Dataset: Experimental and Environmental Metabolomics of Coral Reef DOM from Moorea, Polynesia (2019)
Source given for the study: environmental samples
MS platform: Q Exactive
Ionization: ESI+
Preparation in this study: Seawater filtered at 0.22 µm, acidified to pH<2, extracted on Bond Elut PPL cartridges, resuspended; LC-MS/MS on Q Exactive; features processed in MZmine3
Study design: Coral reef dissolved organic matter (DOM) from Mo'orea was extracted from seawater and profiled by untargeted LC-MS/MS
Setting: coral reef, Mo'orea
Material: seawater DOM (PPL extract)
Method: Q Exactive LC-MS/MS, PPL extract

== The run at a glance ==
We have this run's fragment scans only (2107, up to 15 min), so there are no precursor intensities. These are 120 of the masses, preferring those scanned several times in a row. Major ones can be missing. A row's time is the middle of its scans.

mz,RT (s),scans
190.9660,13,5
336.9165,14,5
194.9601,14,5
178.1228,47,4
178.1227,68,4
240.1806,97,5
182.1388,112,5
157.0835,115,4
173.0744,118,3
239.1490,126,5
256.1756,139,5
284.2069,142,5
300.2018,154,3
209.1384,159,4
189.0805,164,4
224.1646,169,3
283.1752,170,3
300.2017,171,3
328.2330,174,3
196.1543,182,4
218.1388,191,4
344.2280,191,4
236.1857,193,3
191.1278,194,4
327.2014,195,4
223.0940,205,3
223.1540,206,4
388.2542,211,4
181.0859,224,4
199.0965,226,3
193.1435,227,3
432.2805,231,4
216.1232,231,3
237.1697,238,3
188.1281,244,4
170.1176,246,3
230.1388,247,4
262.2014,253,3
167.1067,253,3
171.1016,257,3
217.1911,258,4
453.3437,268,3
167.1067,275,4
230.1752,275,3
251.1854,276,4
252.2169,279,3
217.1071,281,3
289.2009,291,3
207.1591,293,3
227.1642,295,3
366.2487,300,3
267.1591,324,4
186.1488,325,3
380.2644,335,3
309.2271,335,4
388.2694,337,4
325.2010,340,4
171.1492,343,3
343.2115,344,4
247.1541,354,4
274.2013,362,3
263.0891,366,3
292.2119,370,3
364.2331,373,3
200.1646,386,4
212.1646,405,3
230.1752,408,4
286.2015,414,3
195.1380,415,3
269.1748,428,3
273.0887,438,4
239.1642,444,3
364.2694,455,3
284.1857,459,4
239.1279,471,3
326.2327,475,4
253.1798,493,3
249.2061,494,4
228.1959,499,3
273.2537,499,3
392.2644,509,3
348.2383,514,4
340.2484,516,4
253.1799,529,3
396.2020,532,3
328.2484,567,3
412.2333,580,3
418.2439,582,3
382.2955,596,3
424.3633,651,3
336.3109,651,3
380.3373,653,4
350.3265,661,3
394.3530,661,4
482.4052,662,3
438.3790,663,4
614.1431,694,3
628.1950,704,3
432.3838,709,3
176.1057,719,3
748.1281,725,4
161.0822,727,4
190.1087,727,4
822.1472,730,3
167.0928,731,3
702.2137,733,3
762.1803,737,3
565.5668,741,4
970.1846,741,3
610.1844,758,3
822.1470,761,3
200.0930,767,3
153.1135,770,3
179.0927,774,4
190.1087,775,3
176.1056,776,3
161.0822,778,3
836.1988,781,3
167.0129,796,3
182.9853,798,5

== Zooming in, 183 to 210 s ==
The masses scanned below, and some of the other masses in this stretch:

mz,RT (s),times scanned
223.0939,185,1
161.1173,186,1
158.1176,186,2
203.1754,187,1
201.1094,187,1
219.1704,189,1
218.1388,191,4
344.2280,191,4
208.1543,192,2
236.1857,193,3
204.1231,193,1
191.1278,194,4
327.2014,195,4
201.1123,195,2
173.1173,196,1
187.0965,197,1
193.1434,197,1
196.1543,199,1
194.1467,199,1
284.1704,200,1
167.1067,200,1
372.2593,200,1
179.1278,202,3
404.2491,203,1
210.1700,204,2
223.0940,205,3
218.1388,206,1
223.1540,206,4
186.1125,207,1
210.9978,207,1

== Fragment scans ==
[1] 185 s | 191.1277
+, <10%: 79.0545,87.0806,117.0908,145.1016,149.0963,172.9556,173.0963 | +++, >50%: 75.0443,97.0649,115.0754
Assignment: Composition C9H19O4+; not identified further.
Peak formulas, by exact mass: 75.0443 C3H7O2+; 79.0545 C6H7+; 87.0806 C5H11O+; 97.0649 C6H9O+; 115.0754 C6H11O2+ (loss of C3H8O2); 117.0908 C6H13O2+ (loss of C3H6O2)

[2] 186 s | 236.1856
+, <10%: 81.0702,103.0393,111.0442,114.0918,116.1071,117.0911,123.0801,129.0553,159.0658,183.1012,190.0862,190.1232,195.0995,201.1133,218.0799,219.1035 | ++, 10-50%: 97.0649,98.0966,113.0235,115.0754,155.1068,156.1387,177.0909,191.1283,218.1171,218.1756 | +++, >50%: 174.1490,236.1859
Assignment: Composition C11H26NO4+; not identified further.
Peak formulas, by exact mass: 81.0702 C6H9+; 97.0649 C6H9O+; 98.0966 C6H12N+; 103.0393 C4H7O3+; 111.0442 C6H7O2+; 114.0918 C6H12NO+; 115.0754 C6H11O2+; 116.1071 C6H14NO+; 117.0911 C6H13O2+; 123.0801 C8H11O+; 129.0553 C6H9O3+; 155.1068 C9H15O2+; 156.1387 C9H18NO+; 174.1490 C9H20NO2+ (loss of C2H6O2); 191.1283 C9H19O4+ (loss of C2H7N); 218.1756 C11H24NO3+ (loss of H2O); 236.1859 precursor

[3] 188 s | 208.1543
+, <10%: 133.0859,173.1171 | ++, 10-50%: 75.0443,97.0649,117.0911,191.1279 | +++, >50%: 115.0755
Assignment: C9H22NO4+; most likely C9H18O4 as [M+NH4]+. No structure assigned.
Peak formulas, by exact mass: 75.0443 C3H7O2+; 97.0649 C6H9O+; 115.0755 C6H11O2+; 117.0911 C6H13O2+ (loss of C3H9NO2); 133.0859 C6H13O3+ (loss of C3H9NO); 173.1171 C9H17O3+ (loss of H2O + NH3); 191.1279 C9H19O4+ (loss of NH3)

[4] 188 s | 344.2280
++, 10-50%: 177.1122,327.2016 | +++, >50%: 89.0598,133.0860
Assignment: [M+NH4]+ of C14H30O8: heptaethylene glycol, OCCOCCOCCOCCOCCOCCOCCO. Class: Organooxygen compounds.
Candidates for C14H30O8 [M+NH4]+, with the chance of each: heptaethylene glycol, OCCOCCOCCOCCOCCOCCOCCO: 0.96; something else: 0.04
Peak formulas, by exact mass: 89.0598 C4H9O2+ (piece *CCOCCO); 133.0860 C6H13O3+ (piece *CCOCCOCCO); 177.1122 C8H17O4+ (piece *CCOCCOCCOCCO); 327.2016 C14H31O8+ (loss of NH3)

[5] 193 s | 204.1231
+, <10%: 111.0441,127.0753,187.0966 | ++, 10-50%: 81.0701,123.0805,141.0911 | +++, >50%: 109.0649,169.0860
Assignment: Composition C9H18NO4+; not identified further. Class: Lactones.
Peak formulas, by exact mass: 81.0701 C6H9+; 109.0649 C7H9O+; 111.0441 C6H7O2+; 123.0805 C8H11O+; 127.0753 C7H11O2+ (loss of C2H7NO2); 141.0911 C8H13O2+ (loss of CH5NO2); 169.0860 C9H13O3+ (loss of H2O + NH3); 187.0966 C9H15O4+ (loss of NH3)

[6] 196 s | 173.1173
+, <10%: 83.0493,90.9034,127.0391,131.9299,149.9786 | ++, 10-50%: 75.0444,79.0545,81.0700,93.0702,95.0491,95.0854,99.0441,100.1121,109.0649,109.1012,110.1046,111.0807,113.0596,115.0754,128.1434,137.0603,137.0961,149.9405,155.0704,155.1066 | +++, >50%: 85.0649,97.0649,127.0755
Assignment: Composition C9H17O3+; not identified further.
Peak formulas, by exact mass: 75.0444 C3H7O2+ (loss of C6H10O); 79.0545 C6H7+; 81.0700 C6H9+ (loss of C3H8O3); 83.0493 C5H7O+ (loss of C4H10O2); 85.0649 C5H9O+ (loss of C4H8O2); 93.0702 C7H9+; 95.0491 C6H7O+; 95.0854 C7H11+ (loss of C2H6O3); 97.0649 C6H9O+ (loss of C3H8O2); 99.0441 C5H7O2+ (loss of C4H10O); 109.0649 C7H9O+; 109.1012 C8H13+ (loss of CH2O2 + H2O); 111.0807 C7H11O+ (loss of C2H6O2); 113.0596 C6H9O2+ (loss of C3H8O); 115.0754 C6H11O2+ (loss of C3H6O); 127.0755 C7H11O2+ (loss of C2H6O); 137.0961 C9H13O+ (loss of 2 H2O); 155.1066 C9H15O2+ (loss of H2O)

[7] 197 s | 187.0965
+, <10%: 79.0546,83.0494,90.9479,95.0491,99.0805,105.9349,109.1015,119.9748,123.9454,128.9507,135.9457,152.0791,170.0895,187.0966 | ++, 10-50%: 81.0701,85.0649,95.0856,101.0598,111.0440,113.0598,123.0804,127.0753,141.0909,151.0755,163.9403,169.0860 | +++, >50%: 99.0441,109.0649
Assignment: Composition C9H15O4+; not identified further.
Peak formulas, by exact mass: 79.0546 C6H7+; 81.0701 C6H9+; 83.0494 C5H7O+; 85.0649 C5H9O+; 95.0491 C6H7O+ (loss of C3H8O3); 95.0856 C7H11+ (loss of C2H4O4); 99.0441 C5H7O2+ (loss of C4H8O2); 99.0805 C6H11O+ (loss of C3H4O3); 101.0598 C5H9O2+ (loss of C4H6O2); 109.0649 C7H9O+ (loss of C2H6O3); 109.1015 C8H13+ (loss of CH2O4); 111.0440 C6H7O2+ (loss of C3H8O2); 113.0598 C6H9O2+ (loss of C3H6O2); 123.0804 C8H11O+ (loss of CH2O2 + H2O); 127.0753 C7H11O2+ (loss of C2H4O2); 141.0909 C8H13O2+ (loss of CH2O2); 151.0755 C9H11O2+ (loss of 2 H2O); 169.0860 C9H13O3+ (loss of H2O); 187.0966 precursor

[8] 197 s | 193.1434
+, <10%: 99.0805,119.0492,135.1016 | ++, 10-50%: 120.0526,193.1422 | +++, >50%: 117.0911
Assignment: C9H21O4+; most likely C9H20O4 as [M+H]+. No structure assigned.
Candidates for C9H20O4 [M+H]+, with the chance of each: 3-[3-(3-hydroxypropoxy)propoxy]propan-1-ol, OCCCOCCCOCCCO: 0.06; 1-[2-(2-hydroxypropoxy)propoxy]propan-2-ol, CC(O)COCC(C)OCC(C)O: 0.06; 2-[2-(2-hydroxypropoxy)propoxy]propan-1-ol, CC(O)COC(C)COC(C)CO: 0.04; 2-[1-(2-hydroxypropoxy)propan-2-yloxy]propan-1-ol, CC(O)COCC(C)OC(C)CO: 0.04; something else: 0.80
Peak formulas, by exact mass: 99.0805 C6H11O+; 117.0911 C6H13O2+ (loss of C3H8O2); 135.1016 C6H15O3+ (loss of C3H6O); 193.1422 precursor

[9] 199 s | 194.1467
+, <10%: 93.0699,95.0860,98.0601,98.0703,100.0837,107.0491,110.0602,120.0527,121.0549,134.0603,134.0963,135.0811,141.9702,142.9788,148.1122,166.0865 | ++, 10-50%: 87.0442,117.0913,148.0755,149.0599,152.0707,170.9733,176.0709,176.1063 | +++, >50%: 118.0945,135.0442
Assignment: Composition C9H21O4+; not identified further. The selected precursor is its M+1 isotope peak.

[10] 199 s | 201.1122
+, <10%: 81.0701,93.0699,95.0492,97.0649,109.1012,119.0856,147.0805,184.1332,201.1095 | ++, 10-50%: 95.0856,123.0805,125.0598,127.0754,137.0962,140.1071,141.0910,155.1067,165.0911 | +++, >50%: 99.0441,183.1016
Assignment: Composition C10H17O4+; not identified further.
Peak formulas, by exact mass: 81.0701 C6H9+; 93.0699 C7H9+; 95.0492 C6H7O+; 95.0856 C7H11+; 97.0649 C6H9O+; 99.0441 C5H7O2+; 109.1012 C8H13+ (loss of C2H4O4); 119.0856 C9H11+; 123.0805 C8H11O+ (loss of C2H6O3); 125.0598 C7H9O2+ (loss of C3H8O2); 127.0754 C7H11O2+ (loss of C3H6O2); 137.0962 C9H13O+ (loss of CH2O2 + H2O); 141.0910 C8H13O2+ (loss of C2H4O2); 147.0805 C10H11O+ (loss of 3 H2O); 155.1067 C9H15O2+ (loss of CH2O2); 165.0911 C10H13O2+ (loss of 2 H2O); 183.1016 C10H15O3+ (loss of H2O)

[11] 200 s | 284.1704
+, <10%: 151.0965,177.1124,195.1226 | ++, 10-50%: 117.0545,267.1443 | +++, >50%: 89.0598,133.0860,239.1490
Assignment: C11H26NO7+; most likely C11H22O7 as [M+NH4]+. No structure assigned.
Candidates for C11H22O7 [M+NH4]+, with the chance of each: O=COCCOCCOCCOCCOCCO (in silico): 0.21; something else: 0.79
Peak formulas, by exact mass: 89.0598 C4H9O2+; 117.0545 C5H9O3+; 133.0860 C6H13O3+; 151.0965 C6H15O4+; 177.1124 C8H17O4+; 195.1226 C8H19O5+ (loss of C3H7NO2); 239.1490 C10H23O6+ (loss of CH3NO); 267.1443 C11H23O7+ (loss of NH3)

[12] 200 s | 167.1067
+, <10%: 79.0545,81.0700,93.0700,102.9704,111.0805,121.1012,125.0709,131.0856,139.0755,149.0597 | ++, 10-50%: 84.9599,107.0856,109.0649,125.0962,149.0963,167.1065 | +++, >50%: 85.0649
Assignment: Composition C10H15O2+; not identified further.
Peak formulas, by exact mass: 79.0545 C6H7+ (loss of C4H8O2); 81.0700 C6H9+ (loss of C4H6O2); 85.0649 C5H9O+ (loss of C5H6O); 93.0700 C7H9+ (loss of C3H6O2); 107.0856 C8H11+ (loss of C2H4O2); 109.0649 C7H9O+ (loss of C3H6O); 111.0805 C7H11O+ (loss of C3H4O); 125.0962 C8H13O+ (loss of C2H2O); 131.0856 C10H11+ (loss of 2 H2O); 139.0755 C8H11O2+ (loss of C2H4); 149.0963 C10H13O+ (loss of H2O); 167.1065 precursor

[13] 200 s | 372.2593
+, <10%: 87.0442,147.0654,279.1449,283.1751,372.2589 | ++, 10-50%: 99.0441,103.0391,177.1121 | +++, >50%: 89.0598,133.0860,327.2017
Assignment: C16H38NO8+; most likely C16H34O8 as [M+NH4]+. No structure assigned.
Candidates for C16H34O8 [M+NH4]+, with the chance of each: CCOCCOCCOCCOCCOCCOCCOCCO: 0.13; something else: 0.87
Peak formulas, by exact mass: 87.0442 C4H7O2+; 89.0598 C4H9O2+; 99.0441 C5H7O2+; 103.0391 C4H7O3+; 133.0860 C6H13O3+; 147.0654 C6H11O4+; 177.1121 C8H17O4+; 283.1751 C12H27O7+ (loss of C4H11NO); 327.2017 C14H31O8+ (loss of C2H7N); 372.2589 precursor

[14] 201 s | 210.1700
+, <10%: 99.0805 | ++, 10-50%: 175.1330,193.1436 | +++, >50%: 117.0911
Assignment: C9H24NO4+; most likely C9H20O4 as [M+NH4]+. No structure assigned.
Candidates for C9H20O4 [M+NH4]+, with the chance of each: 1-[2-(2-hydroxypropoxy)propoxy]propan-2-ol, CC(O)COCC(C)OCC(C)O: 0.12; 3-[3-(3-hydroxypropoxy)propoxy]propan-1-ol, OCCCOCCCOCCCO: 0.08; something else: 0.80
Peak formulas, by exact mass: 99.0805 C6H11O+; 117.0911 C6H13O2+; 175.1330 C9H19O3+ (loss of H2O + NH3); 193.1436 C9H21O4+ (loss of NH3)

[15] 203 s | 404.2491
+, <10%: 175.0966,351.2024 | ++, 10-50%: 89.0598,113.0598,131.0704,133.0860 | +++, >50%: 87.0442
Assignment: Composition C16H38NO10+; not identified further. Another ion of the same compound would help confirm this.
Peak formulas, by exact mass: 87.0442 C4H7O2+; 89.0598 C4H9O2+; 113.0598 C6H9O2+; 131.0704 C6H11O3+; 133.0860 C6H13O3+; 175.0966 C8H15O4+; 351.2024 C16H31O8+ (loss of 2 H2O + NH3)

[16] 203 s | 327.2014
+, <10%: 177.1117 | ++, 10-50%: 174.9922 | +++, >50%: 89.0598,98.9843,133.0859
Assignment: This mass peaks at the same time as that of scan 4, and together they fit one molecule, C14H30O8, as [M+NH4]+ there and [M+H]+ here. [M+H]+ of C14H30O8: heptaethylene glycol, OCCOCCOCCOCCOCCOCCOCCO. Class: Organooxygen compounds.
Candidates for C14H30O8 [M+H]+, with the chance of each: heptaethylene glycol, OCCOCCOCCOCCOCCOCCOCCO: 0.95; something else: 0.05
Peak formulas, by exact mass: 89.0598 C4H9O2+ (piece *CCOCCO); 133.0859 C6H13O3+ (piece *CCOCCOCCO); 177.1117 C8H17O4+ (piece *CCOCCOCCOCCO)

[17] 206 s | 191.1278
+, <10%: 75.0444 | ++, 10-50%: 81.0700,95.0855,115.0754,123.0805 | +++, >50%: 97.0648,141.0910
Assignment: This mass peaks at the same time as that of scan 3, and the two masses fit one molecule, C9H18O4, as [M+NH4]+ there and [M+H]+ here. So this ion is probably C9H19O4+.
Candidates for C9H18O4 [M+H]+, with the chance of each: 2-(methoxymethyl)-4,6-dimethyloxane-3,5-diol, COCC1OC(C)C(O)C(C)C1O: 0.04; methyl (6S)-6,8-dihydroxyoctanoate, COC(=O)CCCCC(O)CCO: 0.04; 2-(methoxymethyl)-5,6-dimethyloxane-3,4-diol, COCC1OC(C)C(C)C(O)C1O: 0.04; something else: 0.88
Peak formulas, by exact mass: 75.0444 C3H7O2+; 81.0700 C6H9+; 95.0855 C7H11+; 97.0648 C6H9O+; 115.0754 C6H11O2+ (loss of C3H8O2); 123.0805 C8H11O+; 141.0910 C8H13O2+

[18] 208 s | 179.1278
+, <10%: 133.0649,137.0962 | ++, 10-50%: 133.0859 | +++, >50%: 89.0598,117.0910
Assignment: Tentatively 2-[2-(2-Ethoxyethoxy)ethoxy]ethanol, CCOCCOCCOCCO or a related isomer (C8H18O4, [M+H]+).
Candidates for C8H18O4 [M+H]+, with the chance of each: 2-[2-(2-Ethoxyethoxy)ethoxy]ethanol, CCOCCOCCOCCO: 0.28; something else: 0.72
Peak formulas, by exact mass: 89.0598 C4H9O2+ (loss of C4H10O2); 117.0910 C6H13O2+ (loss of C2H6O2); 133.0859 C6H13O3+ (loss of C2H6O)

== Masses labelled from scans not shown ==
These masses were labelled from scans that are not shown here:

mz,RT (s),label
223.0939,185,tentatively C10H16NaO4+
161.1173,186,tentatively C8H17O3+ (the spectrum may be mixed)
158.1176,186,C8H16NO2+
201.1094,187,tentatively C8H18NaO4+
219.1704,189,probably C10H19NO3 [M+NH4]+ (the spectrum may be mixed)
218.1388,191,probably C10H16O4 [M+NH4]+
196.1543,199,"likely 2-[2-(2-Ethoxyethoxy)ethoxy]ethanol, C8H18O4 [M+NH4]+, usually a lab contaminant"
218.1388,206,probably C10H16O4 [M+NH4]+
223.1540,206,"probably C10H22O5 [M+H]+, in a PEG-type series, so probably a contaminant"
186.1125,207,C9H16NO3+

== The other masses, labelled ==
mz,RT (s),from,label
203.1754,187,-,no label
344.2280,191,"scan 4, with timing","probably [M+NH4]+ of the molecule that gives 327.2014 (heptaethylene glycol), usually a lab contaminant"
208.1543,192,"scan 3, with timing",probably [M+NH4]+ of the molecule that gives 191.1278 (C9H18O4)
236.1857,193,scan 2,C11H26NO4+
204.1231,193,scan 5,C9H18NO4+
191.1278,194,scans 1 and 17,probably C9H18O4 [M+H]+
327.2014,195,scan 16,"heptaethylene glycol, C14H30O8 [M+H]+, usually a lab contaminant"
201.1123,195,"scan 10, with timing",probably [M+H]+ of the molecule that gives 218.1388 (C10H16O4)
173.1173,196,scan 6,C9H17O3+
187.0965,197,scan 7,C9H15O4+
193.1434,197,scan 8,probably C9H20O4 [M+H]+
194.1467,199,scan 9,perhaps an isotope peak of C9H21O4+
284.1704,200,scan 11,probably C11H22O7 [M+NH4]+
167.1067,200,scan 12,C10H15O2+
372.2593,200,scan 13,probably C16H34O8 [M+NH4]+
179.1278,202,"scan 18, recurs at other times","tentatively 2-[2-(2-Ethoxyethoxy)ethoxy]ethanol or an isomer, C8H18O4 [M+H]+, usually a lab contaminant (perhaps background, or a peak's tail)"
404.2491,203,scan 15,probably C16H38NO10+
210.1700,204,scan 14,probably C9H20O4 [M+NH4]+
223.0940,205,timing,probably [M+Na]+ of the molecule that gives 218.1388 (C10H16O4)
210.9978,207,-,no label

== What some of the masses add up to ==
- At 191 s, 2 masses probably come from one molecule, C10H16O4: 218.1388 [M+NH4]+ and 201.1123 [M+H]+.
- At 194 s, 2 masses probably come from one molecule, C9H18O4: 191.1278 [M+H]+ and 208.1543 [M+NH4]+.
- At 195 s, 2 masses probably come from one molecule, heptaethylene glycol (C14H30O8), usually a lab contaminant: 327.2014 [M+H]+ and 344.2280 [M+NH4]+.
- At 206 s, 2 masses probably come from one molecule, C10H16O4: 218.1388 [M+NH4]+ and 223.0940 [M+Na]+.